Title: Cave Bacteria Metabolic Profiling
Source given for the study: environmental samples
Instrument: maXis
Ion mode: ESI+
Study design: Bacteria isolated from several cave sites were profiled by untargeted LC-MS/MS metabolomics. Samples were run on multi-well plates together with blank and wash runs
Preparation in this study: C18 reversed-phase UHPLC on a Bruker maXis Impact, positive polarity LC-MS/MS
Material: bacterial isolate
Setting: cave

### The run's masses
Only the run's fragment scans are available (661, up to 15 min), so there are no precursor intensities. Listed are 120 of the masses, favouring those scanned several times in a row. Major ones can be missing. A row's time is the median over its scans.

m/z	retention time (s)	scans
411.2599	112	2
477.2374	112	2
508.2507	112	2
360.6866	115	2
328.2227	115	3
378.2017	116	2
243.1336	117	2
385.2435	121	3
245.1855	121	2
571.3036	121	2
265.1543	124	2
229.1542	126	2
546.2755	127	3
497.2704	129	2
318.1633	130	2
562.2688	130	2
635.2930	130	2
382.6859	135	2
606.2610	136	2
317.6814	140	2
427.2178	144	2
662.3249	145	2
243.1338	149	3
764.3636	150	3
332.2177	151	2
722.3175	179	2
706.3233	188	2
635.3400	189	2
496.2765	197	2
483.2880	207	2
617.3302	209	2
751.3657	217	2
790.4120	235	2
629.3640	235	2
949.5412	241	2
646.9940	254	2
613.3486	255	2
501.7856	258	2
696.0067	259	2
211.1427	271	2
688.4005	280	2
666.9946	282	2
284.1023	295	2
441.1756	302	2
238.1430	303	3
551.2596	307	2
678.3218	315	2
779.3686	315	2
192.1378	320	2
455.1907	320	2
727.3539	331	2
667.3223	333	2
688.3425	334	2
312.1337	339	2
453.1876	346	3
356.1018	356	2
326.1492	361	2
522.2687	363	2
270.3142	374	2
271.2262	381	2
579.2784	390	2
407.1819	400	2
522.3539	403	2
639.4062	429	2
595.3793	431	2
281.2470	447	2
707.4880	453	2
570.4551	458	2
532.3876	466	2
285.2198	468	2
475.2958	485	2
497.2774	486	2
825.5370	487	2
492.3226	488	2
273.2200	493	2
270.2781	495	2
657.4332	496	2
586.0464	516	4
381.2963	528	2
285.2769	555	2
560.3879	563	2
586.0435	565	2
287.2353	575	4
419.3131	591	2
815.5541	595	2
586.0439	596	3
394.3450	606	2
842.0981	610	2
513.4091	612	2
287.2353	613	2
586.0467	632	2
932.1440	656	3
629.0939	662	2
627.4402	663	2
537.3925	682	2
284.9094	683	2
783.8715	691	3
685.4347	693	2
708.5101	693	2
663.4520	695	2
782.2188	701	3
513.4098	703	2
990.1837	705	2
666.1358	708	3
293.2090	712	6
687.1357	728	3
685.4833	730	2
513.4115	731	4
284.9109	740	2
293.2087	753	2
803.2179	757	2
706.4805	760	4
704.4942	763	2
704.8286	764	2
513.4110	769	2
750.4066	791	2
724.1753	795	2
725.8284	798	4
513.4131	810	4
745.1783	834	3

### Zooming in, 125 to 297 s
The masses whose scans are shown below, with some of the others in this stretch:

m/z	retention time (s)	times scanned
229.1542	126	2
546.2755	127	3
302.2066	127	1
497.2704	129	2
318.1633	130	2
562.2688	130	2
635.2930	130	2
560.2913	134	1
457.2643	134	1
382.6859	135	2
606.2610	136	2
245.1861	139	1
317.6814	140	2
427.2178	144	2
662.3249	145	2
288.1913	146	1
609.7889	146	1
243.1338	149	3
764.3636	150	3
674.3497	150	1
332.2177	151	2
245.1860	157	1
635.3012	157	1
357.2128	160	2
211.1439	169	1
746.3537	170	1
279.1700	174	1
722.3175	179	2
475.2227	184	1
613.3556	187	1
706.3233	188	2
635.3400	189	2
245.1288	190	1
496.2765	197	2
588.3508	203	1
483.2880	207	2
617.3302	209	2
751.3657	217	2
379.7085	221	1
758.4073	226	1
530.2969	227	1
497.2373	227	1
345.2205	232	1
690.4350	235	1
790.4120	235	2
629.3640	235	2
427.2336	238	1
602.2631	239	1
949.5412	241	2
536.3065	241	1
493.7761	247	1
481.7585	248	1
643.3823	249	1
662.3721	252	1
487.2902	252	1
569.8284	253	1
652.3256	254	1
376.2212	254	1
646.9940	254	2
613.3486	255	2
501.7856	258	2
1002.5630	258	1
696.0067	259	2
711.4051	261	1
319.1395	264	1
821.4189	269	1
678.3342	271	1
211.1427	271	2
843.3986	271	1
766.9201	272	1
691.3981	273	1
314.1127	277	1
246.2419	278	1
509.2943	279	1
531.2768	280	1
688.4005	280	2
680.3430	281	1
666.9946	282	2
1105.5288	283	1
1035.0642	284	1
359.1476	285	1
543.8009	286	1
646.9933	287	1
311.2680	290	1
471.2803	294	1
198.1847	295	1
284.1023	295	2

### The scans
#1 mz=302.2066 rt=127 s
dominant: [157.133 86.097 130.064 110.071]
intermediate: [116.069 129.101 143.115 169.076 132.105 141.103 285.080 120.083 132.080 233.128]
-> [M+H]+ of C14H27N3O4; a weak lead is CC(=O)NC(CC(C)C)C(=O)NC(CCCCN)C(=O)O or something close to it. (p = 0.50). Class: Carboxylic acids and derivatives. A better scan would help confirm this.
Annotated peaks:
157.133: C8H17N2O+
141.103: C7H13N2O+
132.080: C9H10N+
130.064: C9H8N+
129.101: C6H13N2O+
116.069: C5H10NO2+
110.071: C5H8N3+
86.097: C5H12N+

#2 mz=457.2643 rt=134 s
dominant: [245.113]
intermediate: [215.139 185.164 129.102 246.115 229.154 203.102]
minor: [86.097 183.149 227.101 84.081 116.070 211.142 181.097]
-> Ion formula probably C21H37N4O7+. (p = 0.88).
Annotated peaks:
245.113: C10H17N2O5+
229.154: C11H21N2O3+
215.139: C10H19N2O3+
203.102: C8H15N2O4+
185.164: C10H21N2O+
183.149: C10H19N2O+
181.097: C9H13N2O2+
129.102: C6H13N2O+
116.070: C5H10NO2+
86.097: C5H12N+
84.081: C5H10N+

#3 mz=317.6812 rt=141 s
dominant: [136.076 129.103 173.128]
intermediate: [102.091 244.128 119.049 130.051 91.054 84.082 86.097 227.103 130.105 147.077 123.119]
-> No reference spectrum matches. No formula scored well. Small ions: 86.097 C5H12N+, 84.082 C5H10N+.

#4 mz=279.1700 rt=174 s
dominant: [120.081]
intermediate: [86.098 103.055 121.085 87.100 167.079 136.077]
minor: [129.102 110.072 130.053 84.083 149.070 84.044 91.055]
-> [M+H]+ of C15H22N2O3; a weak lead is H-Leu-Phe-OH, CC(C)CC(N)C(=O)NC(Cc1ccccc1)C(=O)O or something close to it. (p = 0.54). Class: Carboxylic acids and derivatives.
Annotated peaks:
149.070: C8H9N2O+
136.077: C8H10NO+
129.102: C6H13N2O+
120.081: C8H10N+
103.055: C8H7+
91.055: C7H7+
86.098: C5H12N+
84.044: C4H6NO+
Candidates for C15H22N2O3 [M+H]+, with the chance of each:
H-Leu-Phe-OH, CC(C)CC(N)C(=O)NC(Cc1ccccc1)C(=O)O (20%)
H-Ile-Phe, CCC(C)C(N)C(=O)NC(Cc1ccccc1)C(=O)O (10%)
other (70%)

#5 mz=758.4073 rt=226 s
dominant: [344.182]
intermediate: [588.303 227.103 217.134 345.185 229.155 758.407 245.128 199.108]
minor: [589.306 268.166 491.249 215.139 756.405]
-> Ion C37H56N7O10+, likely [M+H]+ of C37H55N7O10; structure open. (p = 0.86). Class: Carboxylic acids and derivatives.
Annotated peaks:
268.166: C13H22N3O3+
245.128: C14H17N2O2+
229.155: C11H21N2O3+
217.134: C13H17N2O+
215.139: C10H19N2O3+
199.108: C9H15N2O3+
Candidates for C37H55N7O10 [M+H]+, with the chance of each:
CC(NC(=O)C(N)C(C)C)C(=O)N1CCCC1C(=O)NC(Cc1ccccc1)C(=O)N1CCCC1C(=O)NC(CCC(=O)O)C(=O)NC(C(=O)O)C(C)C (in silico) (22%)
other (78%)

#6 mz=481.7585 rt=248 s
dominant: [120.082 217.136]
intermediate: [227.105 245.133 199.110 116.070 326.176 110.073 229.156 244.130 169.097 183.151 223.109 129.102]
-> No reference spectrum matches. No formula scored well. Small ions: 116.070 C5H10NO2+.

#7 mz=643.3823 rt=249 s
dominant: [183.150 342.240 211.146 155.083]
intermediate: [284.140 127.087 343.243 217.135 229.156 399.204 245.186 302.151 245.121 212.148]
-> Ion C33H51N6O7+, likely [M+H]+ of C33H50N6O7; structure open. (p = 0.82). Class: Polypeptides.
Annotated peaks:
399.204: C21H27N4O4+
284.140: C16H18N3O2+
245.186: C12H25N2O3+
229.156: C11H21N2O3+
217.135: C13H17N2O+
183.150: C10H19N2O+
155.083: C7H11N2O2+
127.087: C6H11N2O+
Candidates for C33H50N6O7 [M+H]+, with the chance of each:
CCC(C)C(NC(=O)C(NC(=O)C1CCCN1C(=O)C(Cc1ccccc1)NC(=O)C1CCCN1C(=O)CN)C(C)CC)C(=O)O (9%)
CCC(C)C(NC(=O)C1CCCN1C(=O)C(Cc1ccccc1)NC(=O)C1CCCN1C(=O)CN)C(=O)NC(CC(C)C)C(=O)O (3%)
other (88%)

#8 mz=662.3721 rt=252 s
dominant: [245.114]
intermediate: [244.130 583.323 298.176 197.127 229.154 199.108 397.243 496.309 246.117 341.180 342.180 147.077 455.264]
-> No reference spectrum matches. No formula scored well.

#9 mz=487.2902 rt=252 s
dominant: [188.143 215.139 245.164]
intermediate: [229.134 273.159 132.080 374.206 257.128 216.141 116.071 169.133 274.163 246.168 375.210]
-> Ion C26H39N4O5+, likely [M+H]+ of C26H38N4O5; structure open. (p = 0.76).
Annotated peaks:
374.206: C20H28N3O4+
245.164: C15H21N2O+
229.134: C14H17N2O+
215.139: C10H19N2O3+
188.143: C13H18N+
169.133: C9H17N2O+
132.080: C9H10N+
116.071: C5H10NO2+

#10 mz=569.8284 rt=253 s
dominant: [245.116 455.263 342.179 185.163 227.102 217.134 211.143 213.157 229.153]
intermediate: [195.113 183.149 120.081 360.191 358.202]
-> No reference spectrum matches. No formula scored well.

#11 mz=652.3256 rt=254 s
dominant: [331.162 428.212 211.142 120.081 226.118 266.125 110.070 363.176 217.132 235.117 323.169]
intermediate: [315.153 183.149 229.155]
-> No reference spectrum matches. No formula scored well.

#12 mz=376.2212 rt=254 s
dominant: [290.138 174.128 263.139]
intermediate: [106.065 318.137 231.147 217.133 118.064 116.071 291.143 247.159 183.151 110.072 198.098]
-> Ion formula probably C20H30N3O4+. (p = 0.86). Class: Carboxylic acids and derivatives. A better scan would help confirm this.
Annotated peaks:
290.138: C16H20NO4+ (loss of C4H10N2)
263.139: C14H19N2O3+
217.133: C13H17N2O+
183.151: C10H19N2O+
174.128: C12H16N+
118.064: C8H8N+
116.071: C5H10NO2+
110.072: C5H8N3+
106.065: C7H8N+

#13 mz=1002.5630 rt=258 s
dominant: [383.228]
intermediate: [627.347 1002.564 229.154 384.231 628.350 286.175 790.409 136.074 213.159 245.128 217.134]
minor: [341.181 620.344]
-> Ion C52H76N9O11+, likely [M+H]+ of C52H75N9O11; structure open. (p = 0.87).
Annotated peaks:
1002.564: precursor
217.134: C13H17N2O+

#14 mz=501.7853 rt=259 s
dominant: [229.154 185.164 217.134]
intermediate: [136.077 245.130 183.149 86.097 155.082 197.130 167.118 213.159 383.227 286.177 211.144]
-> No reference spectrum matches. No formula scored well. Small ions: 86.097 C5H12N+.

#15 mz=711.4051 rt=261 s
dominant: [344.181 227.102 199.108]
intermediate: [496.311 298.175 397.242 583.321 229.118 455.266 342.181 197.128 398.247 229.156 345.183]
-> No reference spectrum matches. No formula scored well.

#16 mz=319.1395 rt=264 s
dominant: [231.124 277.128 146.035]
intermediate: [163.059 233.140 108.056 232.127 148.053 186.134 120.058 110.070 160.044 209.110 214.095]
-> Ion formula probably C15H19N4O4+. A better scan would help confirm this. (p = 0.89).
Annotated peaks:
277.128: C13H17N4O3+ (loss of C2H2O)
233.140: C12H17N4O+ (loss of C3H2O3)
231.124: C12H15N4O+ (loss of C3H4O3)
209.110: C14H13N2+
146.035: C7H4N3O+
110.070: C5H8N3+
108.056: C5H6N3+

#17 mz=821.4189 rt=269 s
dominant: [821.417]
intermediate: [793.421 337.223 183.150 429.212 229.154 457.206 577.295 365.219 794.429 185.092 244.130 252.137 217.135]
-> Ion C41H57N8O10+, likely [M+H]+ of C41H56N8O10; structure open. (p = 0.78).
Annotated peaks:
821.417: precursor
793.421: C40H57N8O9+ (loss of CO)
217.135: C13H17N2O+
183.150: C10H19N2O+

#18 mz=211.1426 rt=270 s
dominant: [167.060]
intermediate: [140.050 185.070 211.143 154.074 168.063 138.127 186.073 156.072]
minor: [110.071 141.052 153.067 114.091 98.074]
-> Ion C11H19N2O2+, likely [M+H]+ of C11H18N2O2; structure open. Much of the strong signal is not assigned to this ion.

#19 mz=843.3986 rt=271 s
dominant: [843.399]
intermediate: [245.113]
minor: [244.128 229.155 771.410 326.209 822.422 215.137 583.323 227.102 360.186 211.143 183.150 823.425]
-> Elutes with scan 17, and the two masses fit one molecule, C41H56N8O10, as [M+H]+ there and [M+Na]+ here. So this ion is probably C41H56N8NaO10+.
Annotated peaks:
843.399: precursor
183.150: C10H19N2O+

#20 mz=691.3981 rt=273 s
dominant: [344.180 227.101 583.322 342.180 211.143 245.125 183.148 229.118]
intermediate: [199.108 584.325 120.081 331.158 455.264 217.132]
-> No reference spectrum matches. No formula scored well.

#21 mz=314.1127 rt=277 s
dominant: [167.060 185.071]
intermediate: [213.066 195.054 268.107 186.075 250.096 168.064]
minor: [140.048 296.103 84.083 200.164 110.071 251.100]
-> [M+H]+ of C16H15N3O4; best candidate, uncertain: CC(O)C(NC(=O)c1cc2c(cn1)[nH]c1ccccc12)C(=O)O. (p = 0.61).
Annotated peaks:
296.103: C16H14N3O3+ (loss of H2O)
268.107: C15H14N3O2+ (loss of CH2O2)
250.096: C15H12N3O+ (loss of CH2O2 + H2O)
213.066: C12H9N2O2+
195.054: C12H7N2O+
185.071: C11H9N2O+
167.060: C11H7N2+
140.048: C10H6N+
Candidates for C16H15N3O4 [M+H]+, with the chance of each:
CC(O)C(NC(=O)c1cc2c(cn1)[nH]c1ccccc12)C(=O)O (61%)
CC(O)C(NC(=O)c1nccc2c1[nH]c1ccccc12)C(=O)O (in silico) (4%)
other (35%)

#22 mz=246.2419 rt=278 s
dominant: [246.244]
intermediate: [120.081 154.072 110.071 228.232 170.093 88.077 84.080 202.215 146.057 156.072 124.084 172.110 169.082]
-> Ion formula probably C14H32NO2+.

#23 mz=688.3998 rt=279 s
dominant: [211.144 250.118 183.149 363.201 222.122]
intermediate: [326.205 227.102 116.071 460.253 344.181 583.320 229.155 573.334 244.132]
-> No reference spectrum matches. No formula scored well. Small ions: 116.071 C5H10NO2+.

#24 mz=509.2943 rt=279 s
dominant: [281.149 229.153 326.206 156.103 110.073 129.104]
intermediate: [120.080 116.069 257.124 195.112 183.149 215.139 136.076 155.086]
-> Ion C25H41N4O7+, likely [M+H]+ of C25H40N4O7; structure open. A better scan would help confirm this. (p = 0.81).
Annotated peaks:
326.206: C16H28N3O4+
281.149: C14H21N2O4+
257.124: C10H17N4O4+
229.153: C11H21N2O3+
215.139: C10H19N2O3+
195.112: C10H15N2O2+
183.149: C10H19N2O+
156.103: C8H14NO2+
155.086: C12H11+
136.076: C8H10NO+
129.104: C6H13N2O+
120.080: C8H10N+

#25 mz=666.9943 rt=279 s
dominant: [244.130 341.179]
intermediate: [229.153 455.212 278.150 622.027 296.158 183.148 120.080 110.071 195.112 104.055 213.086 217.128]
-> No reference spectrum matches. No formula scored well.

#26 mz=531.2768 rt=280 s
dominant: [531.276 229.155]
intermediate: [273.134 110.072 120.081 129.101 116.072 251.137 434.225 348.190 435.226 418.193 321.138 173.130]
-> Comes out with scan 24, and together they fit one molecule, C25H40N4O7, as [M+H]+ there and [M+Na]+ here. So this ion is probably C25H40N4NaO7+.
Annotated peaks:
531.276: precursor
129.101: C6H13N2O+
120.081: C8H10N+
116.072: C5H10NO2+
110.072: C5H8N3+

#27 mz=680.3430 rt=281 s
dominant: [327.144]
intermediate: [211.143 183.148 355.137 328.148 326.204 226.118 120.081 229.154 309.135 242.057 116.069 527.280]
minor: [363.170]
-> Ion formula probably C34H46N7O8+. (p = 0.58).
Annotated peaks:
229.154: C11H21N2O3+
226.118: C10H16N3O3+
120.081: C8H10N+

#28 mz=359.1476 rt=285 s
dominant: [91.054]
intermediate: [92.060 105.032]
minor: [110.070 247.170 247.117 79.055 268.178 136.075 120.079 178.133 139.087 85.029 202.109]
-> Ion C20H23O6+, likely [M+H]+ of C20H22O6; structure open. (p = 0.75).
Annotated peaks:
105.032: C7H5O+
91.054: C7H7+
85.029: C4H5O2+
79.055: C6H7+
Candidates for C20H22O6 [M+H]+, with the chance of each:
OCC1OC(c2ccccc2)OC2C(CO)OC(c3ccccc3)OC12 (29%)
OCC(O)C1OC(c2ccccc2)OC2COC(c3ccccc3)OC21 (19%)
OCC1OC(c2ccccc2)OC1C1OC(c2ccccc2)OC1CO (6%)
OCC1OC(c2ccccc2)OC2C(O)COC(c3ccccc3)OC12 (5%)
other (41%)

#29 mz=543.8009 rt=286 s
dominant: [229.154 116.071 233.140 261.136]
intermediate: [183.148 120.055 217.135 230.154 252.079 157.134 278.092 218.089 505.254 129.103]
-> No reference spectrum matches. No formula scored well. Small ions: 116.071 C5H10NO2+.

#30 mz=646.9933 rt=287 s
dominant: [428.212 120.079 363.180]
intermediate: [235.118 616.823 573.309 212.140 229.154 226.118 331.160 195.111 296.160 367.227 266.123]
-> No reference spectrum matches. No formula scored well.

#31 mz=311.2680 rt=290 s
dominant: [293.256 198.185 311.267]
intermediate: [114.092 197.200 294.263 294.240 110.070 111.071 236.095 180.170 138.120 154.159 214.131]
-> Ion formula probably C18H35N2O2+. Much of the strong signal is not assigned to this ion.

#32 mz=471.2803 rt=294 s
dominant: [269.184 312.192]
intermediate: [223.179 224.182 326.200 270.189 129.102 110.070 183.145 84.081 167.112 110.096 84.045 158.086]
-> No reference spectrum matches. No formula scored well. Small ions: 84.081 C5H10N+.

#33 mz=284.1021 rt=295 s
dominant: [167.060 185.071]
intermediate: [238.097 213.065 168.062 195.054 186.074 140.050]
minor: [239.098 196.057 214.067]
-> [M+H]+ of C15H13N3O3; best candidate, uncertain: 2-(9H-pyrido[3,4-b]indole-3-carbonylamino)propanoic acid, CC(NC(=O)c1cc2c(cn1)[nH]c1ccccc12)C(=O)O. (p = 0.51). Class: Indoles and derivatives.
Annotated peaks:
238.097: C14H12N3O+ (loss of CH2O2)
213.065: C12H9N2O2+ (loss of C3H5NO)
195.054: C12H7N2O+ (loss of C3H7NO2)
185.071: C11H9N2O+ (loss of C4H5NO2)
167.060: C11H7N2+
140.050: C10H6N+
Candidates for C15H13N3O3 [M+H]+, with the chance of each:
2-(9H-pyrido[3,4-b]indole-3-carbonylamino)propanoic acid, CC(NC(=O)c1cc2c(cn1)[nH]c1ccccc12)C(=O)O (51%)
CC(NC(=O)c1nccc2c1[nH]c1ccccc12)C(=O)O (in silico) (8%)
other (41%)

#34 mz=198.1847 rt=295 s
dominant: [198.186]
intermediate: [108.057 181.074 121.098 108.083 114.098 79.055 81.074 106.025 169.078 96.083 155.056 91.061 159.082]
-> Ion formula probably C12H24NO+.

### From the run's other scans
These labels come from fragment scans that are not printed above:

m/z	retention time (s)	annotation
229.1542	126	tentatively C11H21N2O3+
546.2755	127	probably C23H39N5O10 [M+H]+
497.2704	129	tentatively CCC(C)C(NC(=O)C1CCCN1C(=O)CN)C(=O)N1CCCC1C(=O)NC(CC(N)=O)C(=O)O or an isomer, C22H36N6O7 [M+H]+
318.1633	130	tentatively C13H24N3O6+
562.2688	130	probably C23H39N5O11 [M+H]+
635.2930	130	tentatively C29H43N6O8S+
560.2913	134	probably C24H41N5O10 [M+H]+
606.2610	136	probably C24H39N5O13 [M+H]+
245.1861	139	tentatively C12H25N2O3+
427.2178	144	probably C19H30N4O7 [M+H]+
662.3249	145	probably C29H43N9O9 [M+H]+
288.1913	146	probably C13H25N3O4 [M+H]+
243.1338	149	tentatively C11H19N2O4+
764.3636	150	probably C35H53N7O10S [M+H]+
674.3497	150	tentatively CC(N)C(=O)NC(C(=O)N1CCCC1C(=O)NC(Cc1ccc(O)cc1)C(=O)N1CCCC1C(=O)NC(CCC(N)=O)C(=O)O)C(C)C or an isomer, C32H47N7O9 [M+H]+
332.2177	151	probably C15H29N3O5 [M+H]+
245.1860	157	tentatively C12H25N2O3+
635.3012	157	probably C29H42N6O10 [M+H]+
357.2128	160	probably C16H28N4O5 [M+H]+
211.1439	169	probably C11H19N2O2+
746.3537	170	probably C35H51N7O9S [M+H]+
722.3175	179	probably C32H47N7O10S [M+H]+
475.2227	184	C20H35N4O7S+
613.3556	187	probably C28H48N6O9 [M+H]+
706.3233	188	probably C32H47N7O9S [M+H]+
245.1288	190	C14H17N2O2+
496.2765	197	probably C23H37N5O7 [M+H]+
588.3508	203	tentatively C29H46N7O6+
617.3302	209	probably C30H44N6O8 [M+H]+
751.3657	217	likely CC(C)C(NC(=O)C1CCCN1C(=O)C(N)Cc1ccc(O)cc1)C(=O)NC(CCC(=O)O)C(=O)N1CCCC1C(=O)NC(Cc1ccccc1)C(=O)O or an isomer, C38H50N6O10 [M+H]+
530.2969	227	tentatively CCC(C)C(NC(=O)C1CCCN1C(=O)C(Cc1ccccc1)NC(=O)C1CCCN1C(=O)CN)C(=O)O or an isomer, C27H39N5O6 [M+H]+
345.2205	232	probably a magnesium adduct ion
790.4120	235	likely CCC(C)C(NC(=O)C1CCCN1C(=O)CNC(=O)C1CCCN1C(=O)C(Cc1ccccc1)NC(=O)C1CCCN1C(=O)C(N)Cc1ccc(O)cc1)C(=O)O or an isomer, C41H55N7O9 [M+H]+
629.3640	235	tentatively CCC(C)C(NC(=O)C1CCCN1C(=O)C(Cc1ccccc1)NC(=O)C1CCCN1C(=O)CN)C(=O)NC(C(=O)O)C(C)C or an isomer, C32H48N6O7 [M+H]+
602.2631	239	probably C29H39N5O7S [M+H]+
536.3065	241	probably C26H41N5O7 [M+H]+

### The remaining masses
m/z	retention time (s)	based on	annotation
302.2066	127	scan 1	tentatively CC(=O)NC(CC(C)C)C(=O)NC(CCCCN)C(=O)O or an isomer, C14H27N3O4 [M+H]+
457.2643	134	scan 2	tentatively C21H37N4O7+
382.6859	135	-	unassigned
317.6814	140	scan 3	unassigned
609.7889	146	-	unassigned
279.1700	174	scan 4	tentatively H-Leu-Phe-OH or an isomer, C15H22N2O3 [M+H]+
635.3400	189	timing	probably [M+Na]+ of the molecule that gives 613.3556 (C28H48N6O9)
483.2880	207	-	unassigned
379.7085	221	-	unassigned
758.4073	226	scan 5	probably C37H55N7O10 [M+H]+
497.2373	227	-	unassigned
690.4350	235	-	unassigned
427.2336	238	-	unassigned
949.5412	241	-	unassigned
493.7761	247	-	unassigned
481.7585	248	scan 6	unassigned
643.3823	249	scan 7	probably C33H50N6O7 [M+H]+
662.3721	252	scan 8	unassigned
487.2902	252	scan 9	probably C26H38N4O5 [M+H]+
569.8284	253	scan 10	unassigned
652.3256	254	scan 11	unassigned
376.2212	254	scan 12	tentatively C20H30N3O4+
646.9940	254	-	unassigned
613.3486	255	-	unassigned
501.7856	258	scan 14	unassigned
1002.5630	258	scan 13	probably C52H75N9O11 [M+H]+
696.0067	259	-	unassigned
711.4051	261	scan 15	unassigned
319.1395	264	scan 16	tentatively C15H19N4O4+
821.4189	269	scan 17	probably C41H56N8O10 [M+H]+
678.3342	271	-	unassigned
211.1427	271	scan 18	probably C11H18N2O2 [M+H]+ (the spectrum may be mixed)
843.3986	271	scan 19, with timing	probably [M+Na]+ of the molecule that gives 821.4189 (C41H56N8O10)
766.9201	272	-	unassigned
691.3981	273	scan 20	unassigned
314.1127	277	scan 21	tentatively CC(O)C(NC(=O)c1cc2c(cn1)[nH]c1ccccc12)C(=O)O, C16H15N3O4 [M+H]+
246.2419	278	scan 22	tentatively C14H32NO2+
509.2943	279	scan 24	probably C25H40N4O7 [M+H]+
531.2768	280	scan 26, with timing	probably [M+Na]+ of the molecule that gives 509.2943 (C25H40N4O7)
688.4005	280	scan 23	unassigned
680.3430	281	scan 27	tentatively C34H46N7O8+
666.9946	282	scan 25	unassigned
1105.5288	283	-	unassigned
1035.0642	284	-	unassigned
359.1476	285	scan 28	probably C20H22O6 [M+H]+
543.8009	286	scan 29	unassigned
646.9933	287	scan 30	unassigned
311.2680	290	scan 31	tentatively C18H35N2O2+ (the spectrum may be mixed)
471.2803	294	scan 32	unassigned
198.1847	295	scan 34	tentatively C12H24NO+
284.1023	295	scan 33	tentatively 2-(9H-pyrido[3,4-b]indole-3-carbonylamino)propanoic acid, C15H13N3O3 [M+H]+

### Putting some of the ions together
- At 187 s, 2 masses probably come from one molecule, C28H48N6O9: 613.3556 [M+H]+ and 635.3400 [M+Na]+.
- At 269 s, 2 masses probably come from one molecule, C41H56N8O10: 821.4189 [M+H]+ and 843.3986 [M+Na]+.
- At 279 s, 2 masses probably come from one molecule, C25H40N4O7: 509.2943 [M+H]+ and 531.2768 [M+Na]+.